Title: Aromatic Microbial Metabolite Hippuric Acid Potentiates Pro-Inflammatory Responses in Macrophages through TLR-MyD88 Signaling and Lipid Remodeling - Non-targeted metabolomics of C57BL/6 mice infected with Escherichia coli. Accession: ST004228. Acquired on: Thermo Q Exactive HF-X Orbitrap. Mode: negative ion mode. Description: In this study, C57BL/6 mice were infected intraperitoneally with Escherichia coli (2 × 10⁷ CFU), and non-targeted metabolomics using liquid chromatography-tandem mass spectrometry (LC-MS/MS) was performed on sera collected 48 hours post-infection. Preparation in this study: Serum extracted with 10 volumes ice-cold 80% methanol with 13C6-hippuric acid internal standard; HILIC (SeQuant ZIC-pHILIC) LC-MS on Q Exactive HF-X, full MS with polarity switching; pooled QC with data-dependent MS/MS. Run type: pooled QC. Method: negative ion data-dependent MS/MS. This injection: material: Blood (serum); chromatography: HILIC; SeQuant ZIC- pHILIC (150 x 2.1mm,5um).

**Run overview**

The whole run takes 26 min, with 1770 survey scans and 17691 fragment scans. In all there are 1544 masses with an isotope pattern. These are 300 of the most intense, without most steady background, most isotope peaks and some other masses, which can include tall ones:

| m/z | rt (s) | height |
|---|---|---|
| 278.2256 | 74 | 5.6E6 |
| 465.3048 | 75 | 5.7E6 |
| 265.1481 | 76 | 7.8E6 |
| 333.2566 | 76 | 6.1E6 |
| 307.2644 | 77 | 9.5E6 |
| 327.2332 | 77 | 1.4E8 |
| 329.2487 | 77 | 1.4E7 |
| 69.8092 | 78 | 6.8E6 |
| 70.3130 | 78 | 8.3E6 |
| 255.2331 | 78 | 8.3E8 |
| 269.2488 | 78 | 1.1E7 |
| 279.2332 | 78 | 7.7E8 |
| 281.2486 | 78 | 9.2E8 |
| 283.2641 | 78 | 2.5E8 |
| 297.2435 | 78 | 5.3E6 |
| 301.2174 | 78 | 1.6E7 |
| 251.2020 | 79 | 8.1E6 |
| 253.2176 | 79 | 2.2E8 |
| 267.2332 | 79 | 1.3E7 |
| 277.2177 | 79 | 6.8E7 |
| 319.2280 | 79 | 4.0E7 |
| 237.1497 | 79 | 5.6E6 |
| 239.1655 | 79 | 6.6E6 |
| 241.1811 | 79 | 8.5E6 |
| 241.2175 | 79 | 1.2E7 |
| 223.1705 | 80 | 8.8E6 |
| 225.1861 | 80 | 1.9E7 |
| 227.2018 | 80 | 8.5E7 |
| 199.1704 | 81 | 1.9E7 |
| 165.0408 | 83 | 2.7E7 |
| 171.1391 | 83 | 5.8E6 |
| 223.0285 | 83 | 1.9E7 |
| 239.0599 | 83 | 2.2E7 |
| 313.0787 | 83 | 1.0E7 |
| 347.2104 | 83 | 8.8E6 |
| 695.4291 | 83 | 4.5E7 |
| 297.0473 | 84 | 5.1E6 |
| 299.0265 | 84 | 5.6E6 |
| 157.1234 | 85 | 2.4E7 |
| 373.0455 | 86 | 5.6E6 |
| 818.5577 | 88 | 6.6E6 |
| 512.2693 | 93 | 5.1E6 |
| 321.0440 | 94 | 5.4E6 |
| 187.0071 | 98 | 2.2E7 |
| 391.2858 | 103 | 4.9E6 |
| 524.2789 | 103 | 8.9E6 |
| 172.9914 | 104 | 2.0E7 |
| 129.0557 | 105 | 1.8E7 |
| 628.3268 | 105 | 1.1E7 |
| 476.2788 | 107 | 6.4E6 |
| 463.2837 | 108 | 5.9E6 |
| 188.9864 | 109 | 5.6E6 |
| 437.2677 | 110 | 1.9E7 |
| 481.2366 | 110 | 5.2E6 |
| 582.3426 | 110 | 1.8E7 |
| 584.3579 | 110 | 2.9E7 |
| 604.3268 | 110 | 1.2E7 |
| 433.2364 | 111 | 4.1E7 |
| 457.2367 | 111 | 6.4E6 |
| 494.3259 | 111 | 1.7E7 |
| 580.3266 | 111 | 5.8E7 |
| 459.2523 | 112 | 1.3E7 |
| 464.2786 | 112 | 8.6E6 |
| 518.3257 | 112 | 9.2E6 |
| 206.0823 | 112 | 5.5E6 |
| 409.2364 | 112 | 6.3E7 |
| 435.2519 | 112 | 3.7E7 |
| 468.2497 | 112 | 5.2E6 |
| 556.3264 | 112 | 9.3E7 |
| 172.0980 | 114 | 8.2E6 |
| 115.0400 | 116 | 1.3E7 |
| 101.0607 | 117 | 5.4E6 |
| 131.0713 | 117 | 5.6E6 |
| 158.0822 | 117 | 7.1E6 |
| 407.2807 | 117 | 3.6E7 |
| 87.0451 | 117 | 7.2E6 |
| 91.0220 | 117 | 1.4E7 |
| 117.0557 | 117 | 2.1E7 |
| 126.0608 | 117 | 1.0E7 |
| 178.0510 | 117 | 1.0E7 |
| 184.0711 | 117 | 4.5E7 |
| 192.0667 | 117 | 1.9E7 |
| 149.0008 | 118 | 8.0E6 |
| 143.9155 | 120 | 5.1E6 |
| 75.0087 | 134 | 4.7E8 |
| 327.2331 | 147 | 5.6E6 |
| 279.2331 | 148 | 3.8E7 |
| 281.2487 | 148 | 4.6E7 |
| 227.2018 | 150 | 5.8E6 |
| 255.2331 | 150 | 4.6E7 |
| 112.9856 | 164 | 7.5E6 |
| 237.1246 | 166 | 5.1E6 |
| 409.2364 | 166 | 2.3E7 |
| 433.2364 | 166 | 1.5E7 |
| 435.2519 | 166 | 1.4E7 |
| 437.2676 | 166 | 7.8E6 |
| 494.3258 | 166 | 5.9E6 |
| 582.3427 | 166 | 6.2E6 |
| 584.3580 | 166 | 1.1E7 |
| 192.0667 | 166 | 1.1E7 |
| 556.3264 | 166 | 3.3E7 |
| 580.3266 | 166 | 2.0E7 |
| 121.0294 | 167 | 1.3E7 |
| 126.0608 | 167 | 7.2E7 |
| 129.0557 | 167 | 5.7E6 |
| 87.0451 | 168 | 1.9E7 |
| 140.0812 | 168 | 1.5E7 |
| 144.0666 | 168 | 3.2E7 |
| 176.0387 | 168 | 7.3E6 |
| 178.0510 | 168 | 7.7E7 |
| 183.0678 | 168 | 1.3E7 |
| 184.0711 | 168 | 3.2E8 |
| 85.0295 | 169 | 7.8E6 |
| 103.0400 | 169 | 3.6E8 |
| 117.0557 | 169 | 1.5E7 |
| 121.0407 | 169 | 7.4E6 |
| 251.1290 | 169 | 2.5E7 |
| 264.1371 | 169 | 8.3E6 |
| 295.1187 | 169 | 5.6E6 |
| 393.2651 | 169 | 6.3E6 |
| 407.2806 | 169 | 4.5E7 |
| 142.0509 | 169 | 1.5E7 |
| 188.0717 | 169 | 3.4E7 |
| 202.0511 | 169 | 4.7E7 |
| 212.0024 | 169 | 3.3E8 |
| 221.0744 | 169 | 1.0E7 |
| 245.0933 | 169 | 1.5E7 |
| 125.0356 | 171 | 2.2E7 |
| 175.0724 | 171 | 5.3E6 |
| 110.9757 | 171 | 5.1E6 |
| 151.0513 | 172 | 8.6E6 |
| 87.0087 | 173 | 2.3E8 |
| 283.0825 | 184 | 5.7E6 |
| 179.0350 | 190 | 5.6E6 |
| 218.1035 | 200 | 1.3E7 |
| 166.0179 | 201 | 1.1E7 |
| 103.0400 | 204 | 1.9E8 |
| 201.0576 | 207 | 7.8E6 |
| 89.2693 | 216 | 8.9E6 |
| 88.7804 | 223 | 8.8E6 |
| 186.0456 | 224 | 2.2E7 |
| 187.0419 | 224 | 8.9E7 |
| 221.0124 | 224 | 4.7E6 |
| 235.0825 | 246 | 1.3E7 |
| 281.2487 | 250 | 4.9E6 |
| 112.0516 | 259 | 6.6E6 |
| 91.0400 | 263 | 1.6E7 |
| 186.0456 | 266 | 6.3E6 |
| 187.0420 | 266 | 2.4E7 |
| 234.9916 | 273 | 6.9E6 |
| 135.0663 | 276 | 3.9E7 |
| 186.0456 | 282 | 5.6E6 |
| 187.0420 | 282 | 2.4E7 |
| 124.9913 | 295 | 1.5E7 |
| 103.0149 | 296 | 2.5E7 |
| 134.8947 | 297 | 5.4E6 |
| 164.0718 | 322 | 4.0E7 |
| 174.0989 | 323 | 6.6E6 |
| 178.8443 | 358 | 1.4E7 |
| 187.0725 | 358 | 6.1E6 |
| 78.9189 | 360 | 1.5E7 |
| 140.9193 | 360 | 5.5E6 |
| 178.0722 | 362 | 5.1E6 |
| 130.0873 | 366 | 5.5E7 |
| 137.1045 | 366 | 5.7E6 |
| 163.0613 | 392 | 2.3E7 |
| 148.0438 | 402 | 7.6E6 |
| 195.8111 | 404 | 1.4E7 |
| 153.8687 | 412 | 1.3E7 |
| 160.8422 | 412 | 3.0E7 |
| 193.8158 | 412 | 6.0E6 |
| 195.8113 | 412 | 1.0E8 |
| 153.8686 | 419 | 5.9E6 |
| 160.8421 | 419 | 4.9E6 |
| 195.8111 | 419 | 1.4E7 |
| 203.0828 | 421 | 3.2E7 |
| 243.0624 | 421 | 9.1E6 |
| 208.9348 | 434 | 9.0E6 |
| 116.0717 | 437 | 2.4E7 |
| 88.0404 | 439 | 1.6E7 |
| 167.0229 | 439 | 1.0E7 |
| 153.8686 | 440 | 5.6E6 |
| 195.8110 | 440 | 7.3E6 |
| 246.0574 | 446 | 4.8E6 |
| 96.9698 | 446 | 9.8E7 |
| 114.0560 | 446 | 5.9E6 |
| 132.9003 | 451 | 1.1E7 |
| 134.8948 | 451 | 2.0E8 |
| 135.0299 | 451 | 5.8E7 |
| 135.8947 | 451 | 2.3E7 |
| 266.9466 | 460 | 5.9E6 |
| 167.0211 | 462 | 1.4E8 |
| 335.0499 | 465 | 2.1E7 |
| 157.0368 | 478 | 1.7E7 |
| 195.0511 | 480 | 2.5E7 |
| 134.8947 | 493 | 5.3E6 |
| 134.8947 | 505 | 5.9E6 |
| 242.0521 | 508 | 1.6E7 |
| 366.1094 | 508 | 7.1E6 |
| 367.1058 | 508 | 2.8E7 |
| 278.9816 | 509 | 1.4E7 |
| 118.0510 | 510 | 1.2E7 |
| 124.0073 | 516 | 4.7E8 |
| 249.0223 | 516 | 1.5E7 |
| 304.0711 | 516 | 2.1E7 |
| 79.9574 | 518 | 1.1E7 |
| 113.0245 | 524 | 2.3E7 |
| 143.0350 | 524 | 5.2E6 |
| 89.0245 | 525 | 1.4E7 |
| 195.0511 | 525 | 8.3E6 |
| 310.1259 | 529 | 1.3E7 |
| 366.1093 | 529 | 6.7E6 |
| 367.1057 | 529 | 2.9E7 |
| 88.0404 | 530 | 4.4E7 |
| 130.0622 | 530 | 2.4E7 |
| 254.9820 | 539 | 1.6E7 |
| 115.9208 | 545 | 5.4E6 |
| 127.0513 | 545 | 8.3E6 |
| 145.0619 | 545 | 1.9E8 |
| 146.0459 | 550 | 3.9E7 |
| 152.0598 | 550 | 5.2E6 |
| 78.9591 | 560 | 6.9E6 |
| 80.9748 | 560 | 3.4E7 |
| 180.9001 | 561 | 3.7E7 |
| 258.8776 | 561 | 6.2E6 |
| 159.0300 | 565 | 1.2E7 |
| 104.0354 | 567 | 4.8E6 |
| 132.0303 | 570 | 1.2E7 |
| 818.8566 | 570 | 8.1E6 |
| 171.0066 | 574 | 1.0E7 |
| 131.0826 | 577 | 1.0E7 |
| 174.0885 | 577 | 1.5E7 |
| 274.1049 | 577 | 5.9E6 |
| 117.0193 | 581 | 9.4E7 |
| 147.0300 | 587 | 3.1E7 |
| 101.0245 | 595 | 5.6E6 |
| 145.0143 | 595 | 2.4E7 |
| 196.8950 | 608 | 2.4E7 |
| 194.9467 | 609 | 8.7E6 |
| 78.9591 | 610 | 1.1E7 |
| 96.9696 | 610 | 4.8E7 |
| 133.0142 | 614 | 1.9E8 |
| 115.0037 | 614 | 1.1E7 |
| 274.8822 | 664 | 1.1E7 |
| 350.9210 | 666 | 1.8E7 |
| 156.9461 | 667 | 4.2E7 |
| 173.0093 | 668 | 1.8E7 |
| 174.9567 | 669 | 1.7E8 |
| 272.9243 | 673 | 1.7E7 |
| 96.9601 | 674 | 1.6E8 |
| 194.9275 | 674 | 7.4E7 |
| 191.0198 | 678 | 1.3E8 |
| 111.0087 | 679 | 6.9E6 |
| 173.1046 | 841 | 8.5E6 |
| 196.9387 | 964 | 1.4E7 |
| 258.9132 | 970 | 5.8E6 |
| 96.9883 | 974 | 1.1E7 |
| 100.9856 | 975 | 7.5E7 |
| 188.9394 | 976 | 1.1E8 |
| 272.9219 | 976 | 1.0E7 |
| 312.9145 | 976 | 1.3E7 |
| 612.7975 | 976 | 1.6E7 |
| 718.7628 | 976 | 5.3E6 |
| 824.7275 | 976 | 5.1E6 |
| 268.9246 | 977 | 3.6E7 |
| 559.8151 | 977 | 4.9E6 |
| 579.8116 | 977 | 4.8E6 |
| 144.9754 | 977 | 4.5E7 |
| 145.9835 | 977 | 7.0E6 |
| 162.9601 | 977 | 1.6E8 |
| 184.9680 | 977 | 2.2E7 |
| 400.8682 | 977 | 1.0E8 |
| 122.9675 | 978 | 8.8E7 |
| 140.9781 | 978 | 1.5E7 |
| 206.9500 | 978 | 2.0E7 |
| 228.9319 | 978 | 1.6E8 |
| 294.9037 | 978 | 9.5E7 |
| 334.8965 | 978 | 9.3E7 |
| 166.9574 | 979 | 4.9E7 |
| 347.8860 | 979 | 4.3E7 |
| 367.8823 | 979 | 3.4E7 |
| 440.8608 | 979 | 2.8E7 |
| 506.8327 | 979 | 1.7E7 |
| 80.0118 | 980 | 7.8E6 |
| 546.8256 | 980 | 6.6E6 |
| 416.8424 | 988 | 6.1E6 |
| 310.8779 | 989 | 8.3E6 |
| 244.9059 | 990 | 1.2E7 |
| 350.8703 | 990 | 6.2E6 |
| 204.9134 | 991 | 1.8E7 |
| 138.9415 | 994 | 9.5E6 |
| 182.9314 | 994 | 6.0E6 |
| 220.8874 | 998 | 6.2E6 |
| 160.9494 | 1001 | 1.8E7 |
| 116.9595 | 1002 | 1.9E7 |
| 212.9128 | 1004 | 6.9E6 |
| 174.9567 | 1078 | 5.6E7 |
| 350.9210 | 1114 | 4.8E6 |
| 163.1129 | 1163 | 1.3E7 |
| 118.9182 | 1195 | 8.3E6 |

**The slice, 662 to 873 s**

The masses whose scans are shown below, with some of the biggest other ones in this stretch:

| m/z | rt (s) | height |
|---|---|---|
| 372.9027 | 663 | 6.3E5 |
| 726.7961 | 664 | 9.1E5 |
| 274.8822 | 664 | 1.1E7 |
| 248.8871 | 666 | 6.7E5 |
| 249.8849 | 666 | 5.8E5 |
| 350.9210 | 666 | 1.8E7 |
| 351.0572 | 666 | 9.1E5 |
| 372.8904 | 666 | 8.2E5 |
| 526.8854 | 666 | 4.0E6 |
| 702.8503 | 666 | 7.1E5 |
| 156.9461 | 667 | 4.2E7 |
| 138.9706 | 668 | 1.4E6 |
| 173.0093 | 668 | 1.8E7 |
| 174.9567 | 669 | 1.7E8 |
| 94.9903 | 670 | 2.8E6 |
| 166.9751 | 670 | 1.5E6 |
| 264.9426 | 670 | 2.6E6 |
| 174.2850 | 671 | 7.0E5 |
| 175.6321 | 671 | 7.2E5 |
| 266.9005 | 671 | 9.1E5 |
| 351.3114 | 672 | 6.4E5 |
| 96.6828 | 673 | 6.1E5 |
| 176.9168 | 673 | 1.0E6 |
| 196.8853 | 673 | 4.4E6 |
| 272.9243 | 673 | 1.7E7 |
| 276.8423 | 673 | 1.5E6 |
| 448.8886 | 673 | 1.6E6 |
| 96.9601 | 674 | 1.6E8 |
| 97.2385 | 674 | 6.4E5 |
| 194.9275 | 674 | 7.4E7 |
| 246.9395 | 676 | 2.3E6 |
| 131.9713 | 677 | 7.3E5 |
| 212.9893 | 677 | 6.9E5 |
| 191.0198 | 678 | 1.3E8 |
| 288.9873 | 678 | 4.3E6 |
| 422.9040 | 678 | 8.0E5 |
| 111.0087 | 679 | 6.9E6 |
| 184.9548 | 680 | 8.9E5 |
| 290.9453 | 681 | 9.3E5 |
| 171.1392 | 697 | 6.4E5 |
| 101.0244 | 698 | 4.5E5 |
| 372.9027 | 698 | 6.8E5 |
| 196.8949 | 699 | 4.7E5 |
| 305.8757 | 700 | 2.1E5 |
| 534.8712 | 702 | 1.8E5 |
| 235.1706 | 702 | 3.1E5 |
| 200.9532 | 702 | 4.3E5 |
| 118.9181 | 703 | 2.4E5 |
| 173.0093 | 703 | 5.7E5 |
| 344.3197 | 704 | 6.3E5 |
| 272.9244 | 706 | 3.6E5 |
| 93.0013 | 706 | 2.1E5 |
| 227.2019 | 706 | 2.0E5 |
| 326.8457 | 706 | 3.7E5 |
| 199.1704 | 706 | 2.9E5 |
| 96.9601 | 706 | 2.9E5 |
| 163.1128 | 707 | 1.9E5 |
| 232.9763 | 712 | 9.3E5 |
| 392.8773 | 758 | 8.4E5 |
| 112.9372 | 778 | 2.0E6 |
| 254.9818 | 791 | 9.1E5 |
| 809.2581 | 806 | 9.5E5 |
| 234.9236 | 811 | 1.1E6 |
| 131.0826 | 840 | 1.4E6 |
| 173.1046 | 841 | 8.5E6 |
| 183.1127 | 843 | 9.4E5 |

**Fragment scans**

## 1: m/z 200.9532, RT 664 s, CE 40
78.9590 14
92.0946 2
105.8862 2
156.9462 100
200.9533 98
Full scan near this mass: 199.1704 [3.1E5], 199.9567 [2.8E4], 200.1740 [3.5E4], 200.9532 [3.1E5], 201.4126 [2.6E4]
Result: Reads as inorganic or metal-containing ion. (p = 0.65)

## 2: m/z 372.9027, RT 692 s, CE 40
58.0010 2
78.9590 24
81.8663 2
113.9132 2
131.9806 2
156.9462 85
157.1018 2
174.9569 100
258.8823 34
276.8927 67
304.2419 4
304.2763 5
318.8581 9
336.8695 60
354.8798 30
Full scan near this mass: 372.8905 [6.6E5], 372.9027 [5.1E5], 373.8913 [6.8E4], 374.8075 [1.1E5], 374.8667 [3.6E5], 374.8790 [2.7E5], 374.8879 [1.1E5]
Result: Reads as inorganic or metal-containing ion. (p = 0.80) The spectrum may be mixed.

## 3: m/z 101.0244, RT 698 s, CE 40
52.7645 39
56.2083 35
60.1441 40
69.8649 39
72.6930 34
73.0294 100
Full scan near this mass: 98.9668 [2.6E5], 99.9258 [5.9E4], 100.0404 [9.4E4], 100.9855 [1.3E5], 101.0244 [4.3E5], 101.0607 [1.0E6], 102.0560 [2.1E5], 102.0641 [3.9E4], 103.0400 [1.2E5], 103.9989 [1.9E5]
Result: Best ion formula, uncertain: C4H5O3-. This scan alone may not settle the call. The spectrum may be mixed.

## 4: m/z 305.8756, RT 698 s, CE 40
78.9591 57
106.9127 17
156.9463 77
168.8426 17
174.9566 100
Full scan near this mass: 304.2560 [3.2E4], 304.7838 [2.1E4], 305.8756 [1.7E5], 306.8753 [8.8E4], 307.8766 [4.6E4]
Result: Reads as inorganic or metal-containing ion. (p = 0.65)

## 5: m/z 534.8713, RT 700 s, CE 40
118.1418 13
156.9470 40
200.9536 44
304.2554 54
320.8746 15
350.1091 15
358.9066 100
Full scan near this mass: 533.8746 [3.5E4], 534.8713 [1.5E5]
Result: Reads as inorganic or metal-containing ion. (p = 0.80)

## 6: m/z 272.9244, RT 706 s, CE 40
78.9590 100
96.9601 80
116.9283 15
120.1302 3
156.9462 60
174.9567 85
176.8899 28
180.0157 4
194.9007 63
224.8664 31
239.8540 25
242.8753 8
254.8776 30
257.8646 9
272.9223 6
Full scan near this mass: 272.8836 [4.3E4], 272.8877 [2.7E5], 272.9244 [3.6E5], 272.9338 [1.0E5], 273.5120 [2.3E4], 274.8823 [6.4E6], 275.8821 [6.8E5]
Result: Reads as inorganic or metal-containing ion. (p = 0.80) The spectrum may be mixed.

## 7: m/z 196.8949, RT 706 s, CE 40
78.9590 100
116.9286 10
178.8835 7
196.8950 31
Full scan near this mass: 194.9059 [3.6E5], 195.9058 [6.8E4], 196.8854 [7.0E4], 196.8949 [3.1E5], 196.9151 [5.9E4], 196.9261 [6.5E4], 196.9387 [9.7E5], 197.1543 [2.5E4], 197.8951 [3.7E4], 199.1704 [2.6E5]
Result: Reads as inorganic or metal-containing ion. (p = 0.80) The spectrum may be mixed.

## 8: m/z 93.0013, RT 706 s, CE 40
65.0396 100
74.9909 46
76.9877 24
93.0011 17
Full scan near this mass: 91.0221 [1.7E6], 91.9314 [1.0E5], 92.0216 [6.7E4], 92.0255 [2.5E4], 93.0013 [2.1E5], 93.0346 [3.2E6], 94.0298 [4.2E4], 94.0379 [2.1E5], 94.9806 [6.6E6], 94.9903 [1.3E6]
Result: Best ion formula, uncertain: C2H5O2S-. This ion alone may not settle the call. The spectrum may be mixed.

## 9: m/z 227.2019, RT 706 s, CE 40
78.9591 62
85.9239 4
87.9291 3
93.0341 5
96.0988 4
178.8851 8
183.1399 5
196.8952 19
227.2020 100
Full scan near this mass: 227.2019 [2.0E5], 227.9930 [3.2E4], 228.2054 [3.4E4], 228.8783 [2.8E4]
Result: Best ion formula, uncertain: C14H27O2-.

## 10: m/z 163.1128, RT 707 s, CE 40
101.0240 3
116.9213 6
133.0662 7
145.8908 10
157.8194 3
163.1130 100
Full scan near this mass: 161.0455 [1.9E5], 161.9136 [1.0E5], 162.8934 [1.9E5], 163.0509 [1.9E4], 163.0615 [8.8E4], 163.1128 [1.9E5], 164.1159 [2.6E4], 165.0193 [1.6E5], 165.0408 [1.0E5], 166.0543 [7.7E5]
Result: C11H15O-; most likely C11H16O as [M-H]-. No structure assigned. The spectrum may be mixed.

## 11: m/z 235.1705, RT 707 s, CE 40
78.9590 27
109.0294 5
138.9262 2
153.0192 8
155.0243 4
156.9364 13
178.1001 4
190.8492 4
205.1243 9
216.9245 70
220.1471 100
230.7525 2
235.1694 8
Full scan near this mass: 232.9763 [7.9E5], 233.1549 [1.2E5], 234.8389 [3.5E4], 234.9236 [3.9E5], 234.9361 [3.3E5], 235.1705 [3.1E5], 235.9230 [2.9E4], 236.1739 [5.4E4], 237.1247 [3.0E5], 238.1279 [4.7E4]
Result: [M-H]- of C15H24O2; best candidate, uncertain: 2,6-di-tert-butyl-4-methoxyphenol, COc1cc(C(C)(C)C)c(O)c(C(C)(C)C)c1. The spectrum may be mixed.

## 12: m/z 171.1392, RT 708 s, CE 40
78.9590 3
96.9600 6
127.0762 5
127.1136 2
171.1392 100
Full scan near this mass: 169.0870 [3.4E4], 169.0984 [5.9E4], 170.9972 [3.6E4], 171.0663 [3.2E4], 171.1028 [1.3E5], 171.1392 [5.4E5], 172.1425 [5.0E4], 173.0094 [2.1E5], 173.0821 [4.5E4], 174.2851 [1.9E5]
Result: C10H19O2-; most likely C10H20O2 as [M-H]-. No structure assigned.

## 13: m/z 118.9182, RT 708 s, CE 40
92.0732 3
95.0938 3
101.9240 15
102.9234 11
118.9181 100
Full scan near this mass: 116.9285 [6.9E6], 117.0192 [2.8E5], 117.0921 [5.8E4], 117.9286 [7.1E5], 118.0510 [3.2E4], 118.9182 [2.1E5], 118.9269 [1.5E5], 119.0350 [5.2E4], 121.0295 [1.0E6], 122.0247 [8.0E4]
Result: Reads as inorganic or metal-containing ion. (p = 0.65)

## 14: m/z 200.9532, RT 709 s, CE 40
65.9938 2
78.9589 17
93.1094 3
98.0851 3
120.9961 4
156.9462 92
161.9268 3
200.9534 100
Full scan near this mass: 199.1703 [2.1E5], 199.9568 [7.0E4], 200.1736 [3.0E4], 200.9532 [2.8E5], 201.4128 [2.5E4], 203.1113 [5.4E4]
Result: Reads as inorganic or metal-containing ion. This scan alone may not settle the call. (p = 0.78)

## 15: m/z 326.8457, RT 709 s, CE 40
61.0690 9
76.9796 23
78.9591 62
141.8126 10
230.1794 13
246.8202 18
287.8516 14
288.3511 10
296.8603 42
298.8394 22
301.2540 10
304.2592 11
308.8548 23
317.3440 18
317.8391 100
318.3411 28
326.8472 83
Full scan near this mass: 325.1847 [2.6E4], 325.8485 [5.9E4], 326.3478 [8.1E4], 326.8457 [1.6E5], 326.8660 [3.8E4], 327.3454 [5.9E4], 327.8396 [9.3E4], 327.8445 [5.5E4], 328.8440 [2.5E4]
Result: Reads as inorganic or metal-containing ion. (p = 0.80) The spectrum may be mixed.

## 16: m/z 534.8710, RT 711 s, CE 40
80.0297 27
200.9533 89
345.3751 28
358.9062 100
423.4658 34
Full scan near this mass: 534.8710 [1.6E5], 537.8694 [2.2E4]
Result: Reads as inorganic or metal-containing ion. This scan alone may not settle the call. (p = 0.78)

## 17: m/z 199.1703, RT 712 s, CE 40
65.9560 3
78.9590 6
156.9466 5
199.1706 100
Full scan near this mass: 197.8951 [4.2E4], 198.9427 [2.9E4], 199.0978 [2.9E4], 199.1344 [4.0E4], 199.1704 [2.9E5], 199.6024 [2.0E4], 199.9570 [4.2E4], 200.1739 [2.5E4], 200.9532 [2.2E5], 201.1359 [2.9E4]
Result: Best ion formula, uncertain: C12H23O2-.

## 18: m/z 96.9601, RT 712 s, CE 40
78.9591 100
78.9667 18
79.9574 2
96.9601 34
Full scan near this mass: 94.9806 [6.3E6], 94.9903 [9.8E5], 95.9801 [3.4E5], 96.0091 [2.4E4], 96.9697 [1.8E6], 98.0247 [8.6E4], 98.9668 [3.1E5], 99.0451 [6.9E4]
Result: Reads as inorganic or metal-containing ion. (p = 0.80) The spectrum may be mixed.

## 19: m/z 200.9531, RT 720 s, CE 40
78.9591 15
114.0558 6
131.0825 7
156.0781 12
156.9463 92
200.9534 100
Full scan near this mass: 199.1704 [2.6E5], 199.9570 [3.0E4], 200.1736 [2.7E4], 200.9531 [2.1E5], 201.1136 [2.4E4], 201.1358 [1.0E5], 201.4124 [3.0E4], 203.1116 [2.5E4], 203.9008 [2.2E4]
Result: Reads as inorganic or metal-containing ion. (p = 0.80)

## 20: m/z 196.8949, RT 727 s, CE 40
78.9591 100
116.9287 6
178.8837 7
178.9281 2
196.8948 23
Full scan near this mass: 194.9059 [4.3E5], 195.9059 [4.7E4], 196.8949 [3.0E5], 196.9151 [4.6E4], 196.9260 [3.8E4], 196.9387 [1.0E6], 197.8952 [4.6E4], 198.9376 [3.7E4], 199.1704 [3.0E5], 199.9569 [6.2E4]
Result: Reads as inorganic or metal-containing ion. (p = 0.80) The spectrum may be mixed.

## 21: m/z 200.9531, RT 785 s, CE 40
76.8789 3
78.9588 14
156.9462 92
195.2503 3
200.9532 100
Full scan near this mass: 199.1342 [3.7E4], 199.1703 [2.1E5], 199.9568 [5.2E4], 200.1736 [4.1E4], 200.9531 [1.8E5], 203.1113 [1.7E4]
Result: Reads as inorganic or metal-containing ion. (p = 0.65)

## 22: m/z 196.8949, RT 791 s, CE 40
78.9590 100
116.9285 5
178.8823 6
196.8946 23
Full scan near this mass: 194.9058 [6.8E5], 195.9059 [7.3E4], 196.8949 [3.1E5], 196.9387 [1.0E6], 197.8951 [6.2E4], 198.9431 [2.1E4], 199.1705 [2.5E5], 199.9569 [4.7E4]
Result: Reads as inorganic or metal-containing ion. (p = 0.80) The spectrum may be mixed.

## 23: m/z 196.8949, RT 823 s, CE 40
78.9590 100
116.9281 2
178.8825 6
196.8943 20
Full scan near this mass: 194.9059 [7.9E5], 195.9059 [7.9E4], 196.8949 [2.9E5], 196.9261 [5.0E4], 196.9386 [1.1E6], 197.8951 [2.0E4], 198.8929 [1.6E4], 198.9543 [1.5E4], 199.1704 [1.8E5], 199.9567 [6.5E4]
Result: Reads as inorganic or metal-containing ion. (p = 0.80) The spectrum may be mixed.

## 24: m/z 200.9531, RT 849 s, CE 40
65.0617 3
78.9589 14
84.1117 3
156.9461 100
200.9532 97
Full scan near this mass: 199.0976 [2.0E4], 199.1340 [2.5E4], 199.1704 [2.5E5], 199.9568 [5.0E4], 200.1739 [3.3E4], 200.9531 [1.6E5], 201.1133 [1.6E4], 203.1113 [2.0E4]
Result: Reads as inorganic or metal-containing ion. (p = 0.65)

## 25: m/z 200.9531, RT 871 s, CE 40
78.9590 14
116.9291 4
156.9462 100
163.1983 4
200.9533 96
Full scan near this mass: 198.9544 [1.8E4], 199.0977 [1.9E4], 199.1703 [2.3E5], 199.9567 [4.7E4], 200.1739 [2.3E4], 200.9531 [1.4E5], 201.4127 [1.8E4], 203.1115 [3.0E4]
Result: Reads as inorganic or metal-containing ion. (p = 0.65)

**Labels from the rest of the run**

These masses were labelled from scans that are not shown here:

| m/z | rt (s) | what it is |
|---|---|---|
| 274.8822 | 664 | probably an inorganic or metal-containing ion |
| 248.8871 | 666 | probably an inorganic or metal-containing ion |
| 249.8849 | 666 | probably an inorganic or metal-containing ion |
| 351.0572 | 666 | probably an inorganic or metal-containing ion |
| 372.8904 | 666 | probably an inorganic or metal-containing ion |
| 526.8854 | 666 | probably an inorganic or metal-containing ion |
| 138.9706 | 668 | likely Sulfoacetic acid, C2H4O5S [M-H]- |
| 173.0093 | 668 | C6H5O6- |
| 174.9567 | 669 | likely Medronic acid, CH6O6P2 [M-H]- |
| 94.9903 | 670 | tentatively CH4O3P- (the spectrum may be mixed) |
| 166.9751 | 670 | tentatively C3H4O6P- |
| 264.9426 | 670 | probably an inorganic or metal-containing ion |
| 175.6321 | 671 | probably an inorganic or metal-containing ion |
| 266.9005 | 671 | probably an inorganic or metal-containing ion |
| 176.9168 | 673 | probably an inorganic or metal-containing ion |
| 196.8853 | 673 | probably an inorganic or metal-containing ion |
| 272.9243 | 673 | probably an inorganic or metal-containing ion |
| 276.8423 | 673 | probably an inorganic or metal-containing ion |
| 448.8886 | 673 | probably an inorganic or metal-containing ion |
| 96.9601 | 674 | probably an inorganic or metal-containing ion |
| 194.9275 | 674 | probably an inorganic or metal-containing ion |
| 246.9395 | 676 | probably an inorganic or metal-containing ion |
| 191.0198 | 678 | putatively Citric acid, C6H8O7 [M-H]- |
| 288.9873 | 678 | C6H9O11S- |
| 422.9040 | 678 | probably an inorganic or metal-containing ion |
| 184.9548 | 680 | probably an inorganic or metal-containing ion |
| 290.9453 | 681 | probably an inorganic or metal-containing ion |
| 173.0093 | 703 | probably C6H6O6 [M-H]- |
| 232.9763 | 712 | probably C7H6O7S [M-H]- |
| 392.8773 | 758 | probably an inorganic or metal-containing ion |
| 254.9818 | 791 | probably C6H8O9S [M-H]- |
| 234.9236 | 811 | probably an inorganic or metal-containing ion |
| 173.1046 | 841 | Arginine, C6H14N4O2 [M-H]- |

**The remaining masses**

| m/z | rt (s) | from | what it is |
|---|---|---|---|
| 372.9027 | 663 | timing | probably [2M+Na-2H]- of the molecule that gives 174.9567 (likely Medronic acid) |
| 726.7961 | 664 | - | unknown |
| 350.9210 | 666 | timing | probably [2M-H]- of the molecule that gives 174.9567 (likely Medronic acid) |
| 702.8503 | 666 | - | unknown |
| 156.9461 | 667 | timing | probably [M-H-H2O]- of the molecule that gives 174.9567 (likely Medronic acid) |
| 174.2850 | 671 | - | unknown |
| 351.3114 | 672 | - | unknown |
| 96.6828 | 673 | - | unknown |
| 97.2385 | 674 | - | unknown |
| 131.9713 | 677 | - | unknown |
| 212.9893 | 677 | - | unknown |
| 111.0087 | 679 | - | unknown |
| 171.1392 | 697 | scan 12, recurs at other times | probably C10H20O2 [M-H]- (perhaps background, or a peak's tail) |
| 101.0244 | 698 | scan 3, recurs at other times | tentatively C4H5O3- (the spectrum may be mixed) (perhaps background, or a peak's tail) |
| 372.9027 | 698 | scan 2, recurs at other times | probably an inorganic or metal-containing ion (perhaps background, or a peak's tail) |
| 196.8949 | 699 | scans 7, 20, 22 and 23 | probably an inorganic or metal-containing ion |
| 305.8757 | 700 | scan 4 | probably an inorganic or metal-containing ion |
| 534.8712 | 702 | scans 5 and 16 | probably an inorganic or metal-containing ion |
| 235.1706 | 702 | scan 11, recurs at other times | tentatively 2,6-di-tert-butyl-4-methoxyphenol, C15H24O2 [M-H]- (the spectrum may be mixed), usually a lab contaminant (perhaps background, or a peak's tail) |
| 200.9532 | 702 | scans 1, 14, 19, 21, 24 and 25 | probably an inorganic or metal-containing ion |
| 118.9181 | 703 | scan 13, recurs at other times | probably an inorganic or metal-containing ion (perhaps background, or a peak's tail) |
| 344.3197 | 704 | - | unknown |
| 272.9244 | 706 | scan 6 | probably an inorganic or metal-containing ion |
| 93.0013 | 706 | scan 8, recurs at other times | tentatively C2H5O2S- (the spectrum may be mixed) (perhaps background, or a peak's tail) |
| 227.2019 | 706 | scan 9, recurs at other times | tentatively C14H27O2- (perhaps background, or a peak's tail) |
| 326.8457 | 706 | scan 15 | probably an inorganic or metal-containing ion |
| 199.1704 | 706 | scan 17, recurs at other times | tentatively C12H23O2- (perhaps background, or a peak's tail) |
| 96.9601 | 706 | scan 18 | probably an inorganic or metal-containing ion |
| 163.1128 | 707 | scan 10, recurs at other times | probably C11H16O [M-H]- (the spectrum may be mixed) (perhaps background, or a peak's tail) |
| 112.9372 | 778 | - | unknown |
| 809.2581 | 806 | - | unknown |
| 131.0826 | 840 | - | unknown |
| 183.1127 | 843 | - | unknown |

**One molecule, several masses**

- At 669 s, 4 masses probably come from one molecule, likely Medronic acid (CH6O6P2): 174.9567 [M-H]-, 156.9461 [M-H-H2O]-, 350.9210 [2M-H]- and 372.9027 [2M+Na-2H]-.